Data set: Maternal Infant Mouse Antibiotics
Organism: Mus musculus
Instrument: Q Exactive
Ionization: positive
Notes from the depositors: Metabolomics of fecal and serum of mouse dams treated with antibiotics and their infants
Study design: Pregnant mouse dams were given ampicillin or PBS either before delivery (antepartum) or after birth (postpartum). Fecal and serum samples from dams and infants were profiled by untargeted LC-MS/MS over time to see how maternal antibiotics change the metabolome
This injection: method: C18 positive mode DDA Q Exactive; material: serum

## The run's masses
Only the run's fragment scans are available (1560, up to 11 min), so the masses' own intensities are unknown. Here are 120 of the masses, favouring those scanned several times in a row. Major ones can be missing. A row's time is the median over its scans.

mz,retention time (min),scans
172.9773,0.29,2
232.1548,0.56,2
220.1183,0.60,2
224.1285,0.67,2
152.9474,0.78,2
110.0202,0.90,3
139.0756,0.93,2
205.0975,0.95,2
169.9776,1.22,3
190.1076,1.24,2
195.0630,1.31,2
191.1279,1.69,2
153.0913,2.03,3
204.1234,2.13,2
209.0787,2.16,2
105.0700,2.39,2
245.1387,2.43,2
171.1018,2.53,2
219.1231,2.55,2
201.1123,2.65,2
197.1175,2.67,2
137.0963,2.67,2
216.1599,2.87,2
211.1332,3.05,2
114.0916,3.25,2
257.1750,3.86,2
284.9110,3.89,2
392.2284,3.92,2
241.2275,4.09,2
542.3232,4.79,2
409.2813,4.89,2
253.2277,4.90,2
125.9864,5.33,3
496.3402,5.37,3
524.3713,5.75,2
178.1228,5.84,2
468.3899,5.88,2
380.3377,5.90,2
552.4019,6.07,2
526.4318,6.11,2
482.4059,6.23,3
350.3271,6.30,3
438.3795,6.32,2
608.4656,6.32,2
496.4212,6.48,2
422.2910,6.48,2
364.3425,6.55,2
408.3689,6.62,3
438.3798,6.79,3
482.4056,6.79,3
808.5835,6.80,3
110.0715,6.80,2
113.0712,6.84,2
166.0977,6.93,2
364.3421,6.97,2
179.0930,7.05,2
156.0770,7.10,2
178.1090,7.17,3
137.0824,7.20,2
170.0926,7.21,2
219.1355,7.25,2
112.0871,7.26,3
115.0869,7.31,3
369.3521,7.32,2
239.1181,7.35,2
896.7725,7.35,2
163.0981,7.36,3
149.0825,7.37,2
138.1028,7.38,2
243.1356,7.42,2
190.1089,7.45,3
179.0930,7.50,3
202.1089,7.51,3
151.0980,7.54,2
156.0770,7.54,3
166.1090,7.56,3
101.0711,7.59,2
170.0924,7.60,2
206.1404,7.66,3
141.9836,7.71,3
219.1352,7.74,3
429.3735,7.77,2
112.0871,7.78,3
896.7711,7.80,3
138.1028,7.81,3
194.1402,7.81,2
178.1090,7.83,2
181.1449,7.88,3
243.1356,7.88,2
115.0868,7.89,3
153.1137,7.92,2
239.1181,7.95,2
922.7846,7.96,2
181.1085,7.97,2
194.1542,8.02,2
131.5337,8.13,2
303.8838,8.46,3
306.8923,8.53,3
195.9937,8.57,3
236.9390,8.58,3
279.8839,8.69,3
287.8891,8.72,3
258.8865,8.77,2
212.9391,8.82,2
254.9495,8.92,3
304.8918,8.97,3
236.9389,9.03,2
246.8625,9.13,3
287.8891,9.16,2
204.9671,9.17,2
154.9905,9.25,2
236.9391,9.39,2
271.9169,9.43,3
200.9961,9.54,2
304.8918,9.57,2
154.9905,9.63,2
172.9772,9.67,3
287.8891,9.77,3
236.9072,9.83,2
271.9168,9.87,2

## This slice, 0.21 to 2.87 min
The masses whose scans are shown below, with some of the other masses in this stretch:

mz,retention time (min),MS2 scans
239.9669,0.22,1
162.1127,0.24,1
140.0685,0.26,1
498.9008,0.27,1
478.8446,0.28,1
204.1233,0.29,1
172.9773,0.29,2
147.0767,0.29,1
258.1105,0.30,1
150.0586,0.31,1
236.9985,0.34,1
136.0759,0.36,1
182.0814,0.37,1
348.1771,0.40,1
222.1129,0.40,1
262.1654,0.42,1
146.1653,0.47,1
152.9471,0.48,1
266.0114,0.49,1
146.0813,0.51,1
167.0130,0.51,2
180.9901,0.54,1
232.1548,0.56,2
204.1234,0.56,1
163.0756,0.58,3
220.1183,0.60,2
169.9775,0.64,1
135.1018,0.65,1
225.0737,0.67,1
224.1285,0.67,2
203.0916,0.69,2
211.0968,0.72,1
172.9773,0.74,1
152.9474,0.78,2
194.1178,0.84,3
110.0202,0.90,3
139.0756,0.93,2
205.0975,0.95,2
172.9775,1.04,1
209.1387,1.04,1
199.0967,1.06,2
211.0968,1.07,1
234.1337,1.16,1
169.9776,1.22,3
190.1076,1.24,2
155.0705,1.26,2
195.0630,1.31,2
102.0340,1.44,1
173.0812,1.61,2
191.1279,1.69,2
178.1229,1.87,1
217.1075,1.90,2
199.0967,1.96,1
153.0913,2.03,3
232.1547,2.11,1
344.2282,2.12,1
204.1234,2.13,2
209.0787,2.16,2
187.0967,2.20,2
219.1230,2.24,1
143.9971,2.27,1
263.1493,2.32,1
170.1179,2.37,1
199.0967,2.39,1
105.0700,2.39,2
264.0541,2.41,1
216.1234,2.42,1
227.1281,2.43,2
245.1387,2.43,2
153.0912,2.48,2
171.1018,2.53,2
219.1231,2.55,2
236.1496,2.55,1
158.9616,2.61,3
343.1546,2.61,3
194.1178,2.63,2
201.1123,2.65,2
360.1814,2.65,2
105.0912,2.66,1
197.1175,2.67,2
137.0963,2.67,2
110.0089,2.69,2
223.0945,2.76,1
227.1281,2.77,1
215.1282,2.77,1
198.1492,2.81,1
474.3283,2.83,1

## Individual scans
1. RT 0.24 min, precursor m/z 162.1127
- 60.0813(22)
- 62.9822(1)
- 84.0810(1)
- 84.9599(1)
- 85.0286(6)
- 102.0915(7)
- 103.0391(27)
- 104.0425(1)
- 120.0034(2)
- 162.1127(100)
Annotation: Composition C7H16NO3+; not identified further.
Assigned peaks: 162.1127: precursor; 103.0391: C4H7O3+ loss of C3H9N; 102.0915: C5H12NO+ loss of C2H4O2; 85.0286: C4H5O2+; 60.0813: C3H10N+ loss of C4H6O3

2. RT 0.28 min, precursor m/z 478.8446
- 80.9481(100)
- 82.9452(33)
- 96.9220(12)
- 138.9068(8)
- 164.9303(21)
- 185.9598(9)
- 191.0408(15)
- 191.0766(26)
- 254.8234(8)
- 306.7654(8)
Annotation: Likely inorganic or metal-containing ion.

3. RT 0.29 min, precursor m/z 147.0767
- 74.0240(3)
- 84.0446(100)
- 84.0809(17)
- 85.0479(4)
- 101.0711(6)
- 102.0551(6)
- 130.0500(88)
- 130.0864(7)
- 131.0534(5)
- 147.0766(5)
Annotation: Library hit: Glutamine; C5H10N2O3; [M+H]+; C(CC(N)C(=O)O)C(=N)O. (Organic acids and derivatives > Carboxylic acids and derivatives).
Assigned peaks: 147.0766: precursor; 130.0500: C5H8NO3+ loss of NH3; 102.0551: C4H8NO2+ loss of CH3NO; 101.0711: C4H9N2O+ loss of CH2O2; 84.0446: C4H6NO+ loss of CH5NO2

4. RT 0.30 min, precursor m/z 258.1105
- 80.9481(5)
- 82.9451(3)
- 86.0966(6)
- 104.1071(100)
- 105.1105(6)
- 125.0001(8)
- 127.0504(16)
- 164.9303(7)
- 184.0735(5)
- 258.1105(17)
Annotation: C8H20NO6P, seen as [M+H]+. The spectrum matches Glycero-3-phosphocholine, C[N+](C)(C)CCOP(=O)([O-])OCC(O)CO (MSI level 2).
Assigned peaks: 258.1105: precursor; 184.0735: C5H15NO4P+ loss of C3H6O2; 125.0001: C2H6O4P+ loss of C6H15NO2; 104.1071: C5H14NO+ loss of C3H7O5P; 86.0966: C5H12N+ loss of C3H9O6P

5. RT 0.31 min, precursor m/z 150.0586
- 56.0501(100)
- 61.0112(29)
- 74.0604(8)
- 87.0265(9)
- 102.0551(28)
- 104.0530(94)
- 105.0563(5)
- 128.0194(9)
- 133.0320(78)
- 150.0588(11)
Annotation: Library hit: Methionine; C5H11NO2S; [M+H]+; CSCCC(N)C(=O)O. Belongs to Carboxylic acids and derivatives.
Assigned peaks: 150.0588: precursor; 133.0320: C5H9O2S+ loss of NH3; 104.0530: C4H10NS+ loss of CH2O2; 102.0551: C4H8NO2+ loss of CH4S; 87.0265: C4H7S+ loss of CH5NO2; 74.0604: C3H8NO+ loss of C2H4OS; 61.0112: C2H5S+ loss of C3H7NO2; 56.0501: C3H6N+ loss of C2H6O2S

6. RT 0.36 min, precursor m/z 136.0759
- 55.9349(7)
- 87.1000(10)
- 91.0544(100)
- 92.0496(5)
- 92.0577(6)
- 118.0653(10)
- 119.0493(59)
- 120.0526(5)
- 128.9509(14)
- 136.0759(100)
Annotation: Composition C8H10NO+; not identified further. Possibly formed in the source.
Assigned peaks: 136.0759: precursor; 119.0493: C8H7O+ loss of NH3; 118.0653: C8H8N+ loss of H2O; 92.0496: C6H6N+ loss of C2H4O; 91.0544: C7H7+ loss of CH3NO

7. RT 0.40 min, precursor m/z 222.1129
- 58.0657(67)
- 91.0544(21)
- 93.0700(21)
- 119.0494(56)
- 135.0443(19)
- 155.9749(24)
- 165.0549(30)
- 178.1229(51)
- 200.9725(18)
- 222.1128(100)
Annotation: Composition C12H16NO3+; not identified further.
Assigned peaks: 222.1128: precursor; 178.1229: C11H16NO+ loss of CO2; 165.0549: C9H9O3+ loss of C3H7N; 135.0443: C8H7O2+ loss of C4H9NO; 119.0494: C8H7O+ loss of C4H9NO2; 93.0700: C7H9+ loss of C5H7NO3; 91.0544: C7H7+ loss of C5H9NO3; 58.0657: C3H8N+ loss of C9H8O3

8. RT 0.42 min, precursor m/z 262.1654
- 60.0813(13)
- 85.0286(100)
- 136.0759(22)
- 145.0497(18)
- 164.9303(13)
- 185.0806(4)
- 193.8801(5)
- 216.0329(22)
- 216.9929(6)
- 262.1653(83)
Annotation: [M+H]+ of CAR 5:0;O, C12H23NO5 (rule-based lipid annotation). The places of the oxygens and of any double bond are not determined.
Assigned peaks: 262.1653: precursor; 185.0806: C9H13O4+; 145.0497: C6H9O4+ loss of C6H15NO; 136.0759: C8H10NO+; 85.0286: C4H5O2+ loss of C8H19NO3; 60.0813: C3H10N+

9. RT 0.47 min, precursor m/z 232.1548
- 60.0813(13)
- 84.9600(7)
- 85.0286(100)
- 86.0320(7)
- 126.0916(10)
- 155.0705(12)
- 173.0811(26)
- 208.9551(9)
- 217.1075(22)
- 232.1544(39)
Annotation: Fragments are those of a acylcarnitine. Mass fits CAR 4:0, C11H21NO4, as [M+H]+.
Assigned peaks: 232.1544: precursor; 173.0811: C8H13O4+ loss of C3H9N; 155.0705: C8H11O3+; 126.0916: C7H12NO+ loss of C4H10O3; 85.0286: C4H5O2+ loss of C7H17NO2; 60.0813: C3H10N+ loss of C8H12O4

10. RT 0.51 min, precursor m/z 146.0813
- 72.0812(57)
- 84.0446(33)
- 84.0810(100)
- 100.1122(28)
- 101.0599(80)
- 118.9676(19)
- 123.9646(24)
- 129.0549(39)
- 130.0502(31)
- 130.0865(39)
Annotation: C6H12NO3+; most likely C6H11NO3 as [M+H]+. No structure assigned.
Assigned peaks: 130.0502: C5H8NO3+ loss of CH4; 129.0549: C6H9O3+ loss of NH3; 101.0599: C5H9O2+ loss of CH3NO; 84.0810: C5H10N+ loss of CH2O3; 84.0446: C4H6NO+ loss of C2H6O2; 72.0812: C4H10N+ loss of C2H2O3

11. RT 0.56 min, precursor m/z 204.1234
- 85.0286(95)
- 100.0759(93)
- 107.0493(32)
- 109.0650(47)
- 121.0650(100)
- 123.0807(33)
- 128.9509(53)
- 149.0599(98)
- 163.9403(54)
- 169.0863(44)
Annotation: Composition C9H18NO4+; not identified further.
Assigned peaks: 169.0863: C9H13O3+ loss of H2O + NH3; 123.0807: C8H11O+; 121.0650: C8H9O+; 109.0650: C7H9O+; 107.0493: C7H7O+; 85.0286: C4H5O2+ loss of C5H13NO2

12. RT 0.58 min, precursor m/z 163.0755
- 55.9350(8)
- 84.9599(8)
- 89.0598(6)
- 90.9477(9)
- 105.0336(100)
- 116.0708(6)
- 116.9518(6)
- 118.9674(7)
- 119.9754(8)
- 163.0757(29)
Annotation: Composition C10H11O2+; not identified further.
Assigned peaks: 163.0757: precursor; 105.0336: C7H5O+ loss of C3H6O

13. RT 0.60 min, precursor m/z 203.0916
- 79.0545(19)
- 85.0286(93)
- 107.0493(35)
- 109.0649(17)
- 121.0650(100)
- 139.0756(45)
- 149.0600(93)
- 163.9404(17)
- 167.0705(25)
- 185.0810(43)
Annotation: Composition C9H15O5+; not identified further.
Assigned peaks: 185.0810: C9H13O4+ loss of H2O; 167.0705: C9H11O3+ loss of 2 H2O; 149.0600: C9H9O2+ loss of 3 H2O; 139.0756: C8H11O2+ loss of CH2O2 + H2O; 121.0650: C8H9O+; 109.0649: C7H9O+ loss of C2H6O4; 107.0493: C7H7O+; 85.0286: C4H5O2+ loss of C5H10O3; 79.0545: C6H7+ loss of C3H8O5

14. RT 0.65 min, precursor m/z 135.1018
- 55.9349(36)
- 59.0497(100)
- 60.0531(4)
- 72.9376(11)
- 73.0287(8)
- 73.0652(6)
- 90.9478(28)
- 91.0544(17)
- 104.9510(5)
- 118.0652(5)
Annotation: C6H15O3+; most likely C6H14O3 as [M+H]+. No structure assigned.
Chance of each structure for C6H14O3 [M+H]+: Diglyme, COCCOCCOC 44%; poly(propylene glycol) macromolecule, CC(O)COC(C)CO 4%; something else 52%
Assigned peaks: 73.0652: C4H9O+ loss of C2H6O2; 73.0287: C3H5O2+; 59.0497: C3H7O+ loss of C3H8O2

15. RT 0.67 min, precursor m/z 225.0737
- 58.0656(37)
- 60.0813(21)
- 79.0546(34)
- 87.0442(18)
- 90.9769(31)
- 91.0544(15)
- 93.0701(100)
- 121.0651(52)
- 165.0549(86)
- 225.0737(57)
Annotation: C9H14NaO5+; most likely C9H14O5 as [M+Na]+. No structure assigned. This ion alone may not settle the call.
Assigned peaks: 225.0737: precursor; 165.0549: C9H9O3+; 121.0651: C8H9O+; 93.0701: C7H9+ loss of C2H5NaO5; 91.0544: C7H7+; 87.0442: C4H7O2+ loss of C5H7NaO3; 79.0546: C6H7+ loss of C3H7NaO5

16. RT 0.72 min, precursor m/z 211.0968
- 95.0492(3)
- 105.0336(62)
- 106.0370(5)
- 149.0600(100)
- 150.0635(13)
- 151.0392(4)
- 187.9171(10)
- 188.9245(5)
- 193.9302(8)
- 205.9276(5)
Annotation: C11H15O4+; most likely C11H14O4 as [M+H]+. No structure assigned. Class: Benzene and substituted derivatives.
Chance of each structure for C11H14O4 [M+H]+: 2-(2-Hydroxyethoxy)ethyl benzoate, O=C(OCCOCCO)c1ccccc1 56%; something else 44%
Assigned peaks: 149.0600: C9H9O2+ loss of C2H6O2; 105.0336: C7H5O+ loss of C4H10O3

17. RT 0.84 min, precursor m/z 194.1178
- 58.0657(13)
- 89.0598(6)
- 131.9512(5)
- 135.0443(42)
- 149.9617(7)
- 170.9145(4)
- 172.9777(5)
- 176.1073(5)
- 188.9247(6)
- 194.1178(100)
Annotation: C11H16NO2+; most likely C11H15NO2 as [M+H]+. No structure assigned.
Assigned peaks: 194.1178: precursor; 176.1073: C11H14NO+ loss of H2O; 135.0443: C8H7O2+ loss of C3H9N; 58.0657: C3H8N+ loss of C8H8O2

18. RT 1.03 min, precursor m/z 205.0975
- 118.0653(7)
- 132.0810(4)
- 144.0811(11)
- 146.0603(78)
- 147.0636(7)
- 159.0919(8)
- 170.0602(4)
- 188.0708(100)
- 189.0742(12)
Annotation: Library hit: Tryptophan; C11H12N2O2; [M+H]+; NC(Cc1c[nH]c2ccccc12)C(=O)O. The isomer O=C(O)CNCc1c[nH]c2ccccc12 fits about as well.
Assigned peaks: 188.0708: C11H10NO2+ loss of NH3; 170.0602: C11H8NO+ loss of H2O + NH3; 159.0919: C10H11N2+ loss of CH2O2; 146.0603: C9H8NO+ loss of C2H5NO; 144.0811: C10H10N+ loss of CH3NO2; 132.0810: C9H10N+ loss of C2H3NO2; 118.0653: C8H8N+ loss of C3H5NO2

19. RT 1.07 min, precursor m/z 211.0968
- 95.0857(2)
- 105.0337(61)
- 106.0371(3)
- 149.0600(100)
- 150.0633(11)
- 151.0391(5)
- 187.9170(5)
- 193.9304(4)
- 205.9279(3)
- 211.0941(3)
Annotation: C11H15O4+; most likely C11H14O4 as [M+H]+. No structure assigned. Class: Benzene and substituted derivatives.
Chance of each structure for C11H14O4 [M+H]+: 2-(2-Hydroxyethoxy)ethyl benzoate, O=C(OCCOCCO)c1ccccc1 57%; something else 43%
Assigned peaks: 151.0391: C8H7O3+ loss of C3H8O; 149.0600: C9H9O2+ loss of C2H6O2; 105.0337: C7H5O+ loss of C4H10O3

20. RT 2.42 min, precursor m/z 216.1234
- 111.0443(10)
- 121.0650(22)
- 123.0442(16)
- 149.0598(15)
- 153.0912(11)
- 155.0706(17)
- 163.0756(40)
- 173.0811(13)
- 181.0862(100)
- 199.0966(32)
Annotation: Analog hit: 2-((1S)-1-Hydroxypentyl)-4-methoxy-2,3-dihydropyran-6-one | CCCCC(O)C1CC(OC)=CC(=O)O1 | [M+NH4]+ | delta -16.0313 | -CH4. So [M+NH4]+ of C10H14O4. The formula is firmer than the structure.
Assigned peaks: 199.0966: C10H15O4+ loss of NH3; 181.0862: C10H13O3+ loss of H2O + NH3; 163.0756: C10H11O2+ loss of 2 H2O + NH3; 153.0912: C9H13O2+ loss of CH5NO2; 149.0598: C9H9O2+; 123.0442: C7H7O2+; 121.0650: C8H9O+; 111.0443: C6H7O2+ loss of C4H11NO2

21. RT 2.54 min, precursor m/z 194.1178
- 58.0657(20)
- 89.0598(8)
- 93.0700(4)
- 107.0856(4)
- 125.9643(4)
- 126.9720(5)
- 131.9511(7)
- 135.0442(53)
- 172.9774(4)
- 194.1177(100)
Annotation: Ion formula probably C11H16NO2+.
Chance of each structure for C11H16NO2 [M]+: (3-carboxyphenyl)methyl-trimethylazanium, C[N+](C)(C)Cc1cccc(C(=O)O)c1 36%; (4-carboxyphenyl)methyl-trimethylazanium, C[N+](C)(C)Cc1ccc(C(=O)O)cc1 5%; something else 59%
Assigned peaks: 194.1177: precursor; 135.0442: C8H7O2+ loss of C3H9N; 107.0856: C8H11+ loss of C3H5NO2; 93.0700: C7H9+ loss of C4H7NO2; 58.0657: C3H8N+ loss of C8H8O2

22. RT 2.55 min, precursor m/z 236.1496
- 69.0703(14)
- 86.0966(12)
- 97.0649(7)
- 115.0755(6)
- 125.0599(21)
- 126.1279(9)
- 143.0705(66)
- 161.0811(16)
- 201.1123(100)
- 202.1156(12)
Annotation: C10H22NO5+; most likely C10H18O5 as [M+NH4]+. No structure assigned.
Chance of each structure for C10H18O5 [M+NH4]+: 7-(3-hydroxypropoxy)-7-oxoheptanoic acid, O=C(O)CCCCCC(=O)OCCCO (in silico) 18%; something else 82%
Assigned peaks: 201.1123: C10H17O4+ loss of H2O + NH3; 161.0811: C7H13O4+ loss of C3H9NO; 143.0705: C7H11O3+; 125.0599: C7H9O2+; 115.0755: C6H11O2+ loss of C4H11NO3; 97.0649: C6H9O+; 69.0703: C5H9+ loss of C5H13NO5

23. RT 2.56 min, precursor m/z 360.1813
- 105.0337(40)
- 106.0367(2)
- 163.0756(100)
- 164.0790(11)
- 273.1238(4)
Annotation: [M+NH4]+ of C20H22O5; best candidate, uncertain: Di(propylene glycol) dibenzoate, CC(COCC(C)OC(=O)c1ccccc1)OC(=O)c1ccccc1. Class: Benzene and substituted derivatives.
Chance of each structure for C20H22O5 [M+NH4]+: Di(propylene glycol) dibenzoate, CC(COCC(C)OC(=O)c1ccccc1)OC(=O)c1ccccc1 63%; 2-(2-benzoyloxypropoxy)propyl benzoate, CC(COC(=O)c1ccccc1)OCC(C)OC(=O)c1ccccc1 14%; 2-(1-benzoyloxypropan-2-yloxy)propyl benzoate, CC(COC(=O)c1ccccc1)OC(C)COC(=O)c1ccccc1 6%; 3-(3-benzoyloxypropoxy)propyl benzoate, O=C(OCCCOCCCOC(=O)c1ccccc1)c1ccccc1 4%; something else 13%
Assigned peaks: 163.0756: C10H11O2+ loss of C10H15NO3; 105.0337: C7H5O+

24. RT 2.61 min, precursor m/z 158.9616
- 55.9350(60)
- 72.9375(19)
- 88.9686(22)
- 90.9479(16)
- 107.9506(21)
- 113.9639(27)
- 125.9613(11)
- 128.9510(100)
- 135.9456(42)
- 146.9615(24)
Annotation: Likely salt cluster ion.

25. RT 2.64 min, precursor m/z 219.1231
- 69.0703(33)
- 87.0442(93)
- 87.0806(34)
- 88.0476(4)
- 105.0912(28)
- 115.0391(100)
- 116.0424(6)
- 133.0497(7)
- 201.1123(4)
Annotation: [M+H]+ of C10H18O5; best candidate, uncertain: neopentyl glycol glutarate, CC(C)(CO)COC(=O)CCCC(=O)O. Class: Hydroxy acids and derivatives.
Chance of each structure for C10H18O5 [M+H]+: neopentyl glycol glutarate, CC(C)(CO)COC(=O)CCCC(=O)O 64%; 5-(5-hydroxypentoxy)-5-oxopentanoic acid, O=C(O)CCCC(=O)OCCCCCO 4%; something else 32%
Assigned peaks: 133.0497: C5H9O4+ loss of C5H10O; 115.0391: C5H7O3+ loss of C5H12O2; 105.0912: C5H13O2+ loss of C5H6O3; 87.0806: C5H11O+ loss of C5H8O4; 87.0442: C4H7O2+ loss of C6H12O3; 69.0703: C5H9+ loss of C5H10O5

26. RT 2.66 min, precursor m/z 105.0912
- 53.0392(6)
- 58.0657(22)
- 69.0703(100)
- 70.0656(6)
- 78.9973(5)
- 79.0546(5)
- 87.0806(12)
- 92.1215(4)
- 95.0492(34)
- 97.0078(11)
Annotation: Composition C5H13O2+; not identified further. Possibly formed in the source.
Assigned peaks: 87.0806: C5H11O+ loss of H2O; 69.0703: C5H9+ loss of 2 H2O; 53.0392: C4H5+

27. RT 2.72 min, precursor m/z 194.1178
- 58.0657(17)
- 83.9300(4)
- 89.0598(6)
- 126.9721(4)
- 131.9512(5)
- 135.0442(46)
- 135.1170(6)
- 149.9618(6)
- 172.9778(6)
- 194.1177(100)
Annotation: Ion formula probably C11H16NO2+.
Chance of each structure for C11H16NO2 [M]+: (3-carboxyphenyl)methyl-trimethylazanium, C[N+](C)(C)Cc1cccc(C(=O)O)c1 36%; (4-carboxyphenyl)methyl-trimethylazanium, C[N+](C)(C)Cc1ccc(C(=O)O)cc1 5%; something else 59%
Assigned peaks: 194.1177: precursor; 135.1170: C10H15+ loss of CHNO2; 135.0442: C8H7O2+ loss of C3H9N; 58.0657: C3H8N+ loss of C8H8O2

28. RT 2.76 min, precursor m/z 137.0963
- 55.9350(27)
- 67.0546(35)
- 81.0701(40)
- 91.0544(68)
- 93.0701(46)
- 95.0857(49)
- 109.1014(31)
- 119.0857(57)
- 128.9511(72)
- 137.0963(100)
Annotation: C9H13O+; most likely C9H12O as [M+H]+. No structure assigned.
Assigned peaks: 137.0963: precursor; 119.0857: C9H11+ loss of H2O; 109.1014: C8H13+ loss of CO; 95.0857: C7H11+ loss of C2H2O; 93.0701: C7H9+ loss of C2H4O; 91.0544: C7H7+ loss of C2H6O; 81.0701: C6H9+ loss of C3H4O; 67.0546: C5H7+ loss of C4H6O

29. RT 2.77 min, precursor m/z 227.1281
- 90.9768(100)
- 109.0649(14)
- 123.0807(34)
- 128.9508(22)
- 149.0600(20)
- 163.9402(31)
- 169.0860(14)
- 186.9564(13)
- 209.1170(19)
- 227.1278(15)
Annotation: C12H19O4+; most likely C12H18O4 as [M+H]+. No structure assigned. Some main peaks are unassigned, so the spectrum may be mixed.

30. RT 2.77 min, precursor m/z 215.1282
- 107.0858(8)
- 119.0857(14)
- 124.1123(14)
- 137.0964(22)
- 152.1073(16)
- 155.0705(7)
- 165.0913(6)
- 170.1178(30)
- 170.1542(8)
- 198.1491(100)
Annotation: Composition C11H19O4+; not identified further. This scan alone may not settle the call. Some main peaks are unassigned, so the spectrum may be mixed.

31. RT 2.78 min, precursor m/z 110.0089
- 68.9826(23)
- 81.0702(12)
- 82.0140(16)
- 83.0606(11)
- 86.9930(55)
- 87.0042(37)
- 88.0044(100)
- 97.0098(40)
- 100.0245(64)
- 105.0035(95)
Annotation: Probably not a sample metabolite as such: magnesium adduct ion, MgC3H4NO2+. This scan alone may not settle the call.

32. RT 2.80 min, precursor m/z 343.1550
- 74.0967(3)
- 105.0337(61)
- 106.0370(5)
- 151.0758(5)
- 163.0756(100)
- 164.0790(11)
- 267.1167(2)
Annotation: [M+H]+ of C20H22O5; best candidate, uncertain: Di(propylene glycol) dibenzoate, CC(COCC(C)OC(=O)c1ccccc1)OC(=O)c1ccccc1. Class: Benzene and substituted derivatives.
Chance of each structure for C20H22O5 [M+H]+: Di(propylene glycol) dibenzoate, CC(COCC(C)OC(=O)c1ccccc1)OC(=O)c1ccccc1 61%; 2-(2-benzoyloxypropoxy)propyl benzoate, CC(COC(=O)c1ccccc1)OCC(C)OC(=O)c1ccccc1 11%; 3-(3-benzoyloxypropoxy)propyl benzoate, O=C(OCCCOCCCOC(=O)c1ccccc1)c1ccccc1 10%; 2-(1-benzoyloxypropan-2-yloxy)propyl benzoate, CC(COC(=O)c1ccccc1)OC(C)COC(=O)c1ccccc1 9%; something else 9%
Assigned peaks: 163.0756: C10H11O2+ loss of C10H12O3; 151.0758: C9H11O2+ loss of C11H12O3; 105.0337: C7H5O+

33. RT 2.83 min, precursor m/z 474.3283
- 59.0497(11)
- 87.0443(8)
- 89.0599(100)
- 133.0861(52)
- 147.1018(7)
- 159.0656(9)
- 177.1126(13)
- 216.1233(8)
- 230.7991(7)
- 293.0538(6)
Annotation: C21H48NO10+; most likely C21H44O10 as [M+NH4]+. No structure assigned. Class: Organooxygen compounds.
Chance of each structure for C21H44O10 [M+NH4]+: CCOCCOCCOCCOCCOCCOCCOCCOCCOCCOC 12%; something else 88%
Assigned peaks: 216.1233: C10H18NO4+; 177.1126: C8H17O4+; 159.0656: C7H11O4+; 147.1018: C7H15O3+; 133.0861: C6H13O3+; 89.0599: C4H9O2+; 87.0443: C4H7O2+; 59.0497: C3H7O+

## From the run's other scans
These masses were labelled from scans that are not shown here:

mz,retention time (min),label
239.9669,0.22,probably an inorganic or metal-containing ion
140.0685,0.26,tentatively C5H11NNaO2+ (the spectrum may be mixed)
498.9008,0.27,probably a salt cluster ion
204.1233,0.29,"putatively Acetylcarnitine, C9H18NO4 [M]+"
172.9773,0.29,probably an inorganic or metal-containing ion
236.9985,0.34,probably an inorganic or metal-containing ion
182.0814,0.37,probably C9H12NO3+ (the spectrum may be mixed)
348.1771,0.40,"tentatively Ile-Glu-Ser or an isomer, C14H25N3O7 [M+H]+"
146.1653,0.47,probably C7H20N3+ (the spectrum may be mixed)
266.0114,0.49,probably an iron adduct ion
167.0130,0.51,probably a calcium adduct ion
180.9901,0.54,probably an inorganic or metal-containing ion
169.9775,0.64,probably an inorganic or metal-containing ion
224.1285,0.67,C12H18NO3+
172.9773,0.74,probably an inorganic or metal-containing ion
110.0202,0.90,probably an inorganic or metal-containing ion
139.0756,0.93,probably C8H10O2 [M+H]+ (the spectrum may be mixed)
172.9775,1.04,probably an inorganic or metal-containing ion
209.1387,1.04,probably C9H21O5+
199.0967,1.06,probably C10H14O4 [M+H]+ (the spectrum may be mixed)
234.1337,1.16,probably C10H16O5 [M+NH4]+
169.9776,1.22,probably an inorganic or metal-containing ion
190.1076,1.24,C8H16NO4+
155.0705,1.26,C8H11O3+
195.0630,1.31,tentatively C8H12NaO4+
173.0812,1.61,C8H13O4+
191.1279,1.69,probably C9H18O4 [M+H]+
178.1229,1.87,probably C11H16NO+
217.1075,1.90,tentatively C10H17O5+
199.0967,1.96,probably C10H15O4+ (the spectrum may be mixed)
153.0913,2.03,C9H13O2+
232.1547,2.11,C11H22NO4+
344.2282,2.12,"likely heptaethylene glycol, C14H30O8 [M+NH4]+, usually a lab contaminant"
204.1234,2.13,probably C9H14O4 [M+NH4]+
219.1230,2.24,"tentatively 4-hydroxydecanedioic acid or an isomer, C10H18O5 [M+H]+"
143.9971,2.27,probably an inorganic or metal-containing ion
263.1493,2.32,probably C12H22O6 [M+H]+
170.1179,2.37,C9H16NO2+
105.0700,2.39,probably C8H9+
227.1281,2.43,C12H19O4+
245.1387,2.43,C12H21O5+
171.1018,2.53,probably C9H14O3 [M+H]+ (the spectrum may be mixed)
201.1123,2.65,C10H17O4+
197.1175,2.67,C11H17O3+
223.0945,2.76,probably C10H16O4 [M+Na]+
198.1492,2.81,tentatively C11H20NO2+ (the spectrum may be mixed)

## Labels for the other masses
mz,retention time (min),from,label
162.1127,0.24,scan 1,C7H16NO3+
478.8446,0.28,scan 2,probably an inorganic or metal-containing ion
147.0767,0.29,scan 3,"putatively Glutamine, C5H10N2O3 [M+H]+"
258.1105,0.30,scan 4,"putatively Glycero-3-phosphocholine, C8H20NO6P [M+H]+"
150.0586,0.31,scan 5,"putatively Methionine, C5H11NO2S [M+H]+"
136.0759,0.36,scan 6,C8H10NO+
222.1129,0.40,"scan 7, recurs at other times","C12H16NO3+ (perhaps background, or a peak's tail)"
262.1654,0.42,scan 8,"CAR 5:0;O, C12H23NO5 [M+H]+"
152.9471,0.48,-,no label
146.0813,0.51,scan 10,probably C6H11NO3 [M+H]+
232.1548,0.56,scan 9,"CAR 4:0, C11H21NO4 [M+H]+"
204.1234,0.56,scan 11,C9H18NO4+
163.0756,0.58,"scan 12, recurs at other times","C10H11O2+ (perhaps background, or a peak's tail)"
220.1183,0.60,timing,probably [M+NH4]+ of the molecule that gives 225.0737 (C9H14O5)
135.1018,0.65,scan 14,probably C6H14O3 [M+H]+
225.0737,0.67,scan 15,probably C9H14O5 [M+Na]+
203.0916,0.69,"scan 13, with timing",probably [M+H]+ of the molecule that gives 225.0737 (C9H14O5)
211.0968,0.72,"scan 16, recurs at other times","probably C11H14O4 [M+H]+ (perhaps background, or a peak's tail)"
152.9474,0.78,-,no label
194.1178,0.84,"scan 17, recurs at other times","probably C11H15NO2 [M+H]+ (perhaps background, or a peak's tail)"
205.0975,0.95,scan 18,"putatively Tryptophan or an isomer, C11H12N2O2 [M+H]+"
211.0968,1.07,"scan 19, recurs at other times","probably C11H14O4 [M+H]+ (perhaps background, or a peak's tail)"
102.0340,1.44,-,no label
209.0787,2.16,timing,probably [M+Na]+ of the molecule that gives 204.1234 (C9H14O4)
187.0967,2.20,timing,probably [M+H]+ of the molecule that gives 204.1234 (C9H14O4)
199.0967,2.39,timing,probably [M+H]+ of the molecule that gives 216.1234 (C10H14O4)
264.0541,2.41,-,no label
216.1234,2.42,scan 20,probably C10H14O4 [M+NH4]+
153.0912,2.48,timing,probably [M+H-H2O]+ of the molecule that gives 171.1018 (C9H14O3)
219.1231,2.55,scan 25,"tentatively neopentyl glycol glutarate, C10H18O5 [M+H]+"
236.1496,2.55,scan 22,probably C10H18O5 [M+NH4]+
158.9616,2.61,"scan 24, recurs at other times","probably a salt cluster ion (perhaps background, or a peak's tail)"
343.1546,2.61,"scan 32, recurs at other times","tentatively Di(propylene glycol) dibenzoate, C20H22O5 [M+H]+, usually a lab contaminant (perhaps background, or a peak's tail)"
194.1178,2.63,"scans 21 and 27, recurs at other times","tentatively C11H16NO2+ (perhaps background, or a peak's tail)"
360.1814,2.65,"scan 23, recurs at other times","tentatively Di(propylene glycol) dibenzoate, C20H22O5 [M+NH4]+, usually a lab contaminant (perhaps background, or a peak's tail)"
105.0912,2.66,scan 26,probably C5H13O2+
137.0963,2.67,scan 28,probably C9H12O [M+H]+
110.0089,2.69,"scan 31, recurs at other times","probably a magnesium adduct ion (perhaps background, or a peak's tail)"
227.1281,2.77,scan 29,probably C12H18O4 [M+H]+ (the spectrum may be mixed)
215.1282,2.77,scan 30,probably C11H19O4+ (the spectrum may be mixed)
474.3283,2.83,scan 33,probably C21H44O10 [M+NH4]+

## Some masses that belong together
- At 0.67 min, 3 masses probably come from one molecule, C9H14O5: 225.0737 [M+Na]+, 203.0916 [M+H]+ and 220.1183 [M+NH4]+.
- At 2.13 min, 3 masses probably come from one molecule, C9H14O4: 204.1234 [M+NH4]+, 187.0967 [M+H]+ and 209.0787 [M+Na]+.
- At 2.42 min, 2 masses probably come from one molecule, C10H14O4: 216.1234 [M+NH4]+ and 199.0967 [M+H]+.
- At 2.53 min, 2 masses probably come from one molecule, C9H14O3: 171.1018 [M+H]+ and 153.0912 [M+H-H2O]+.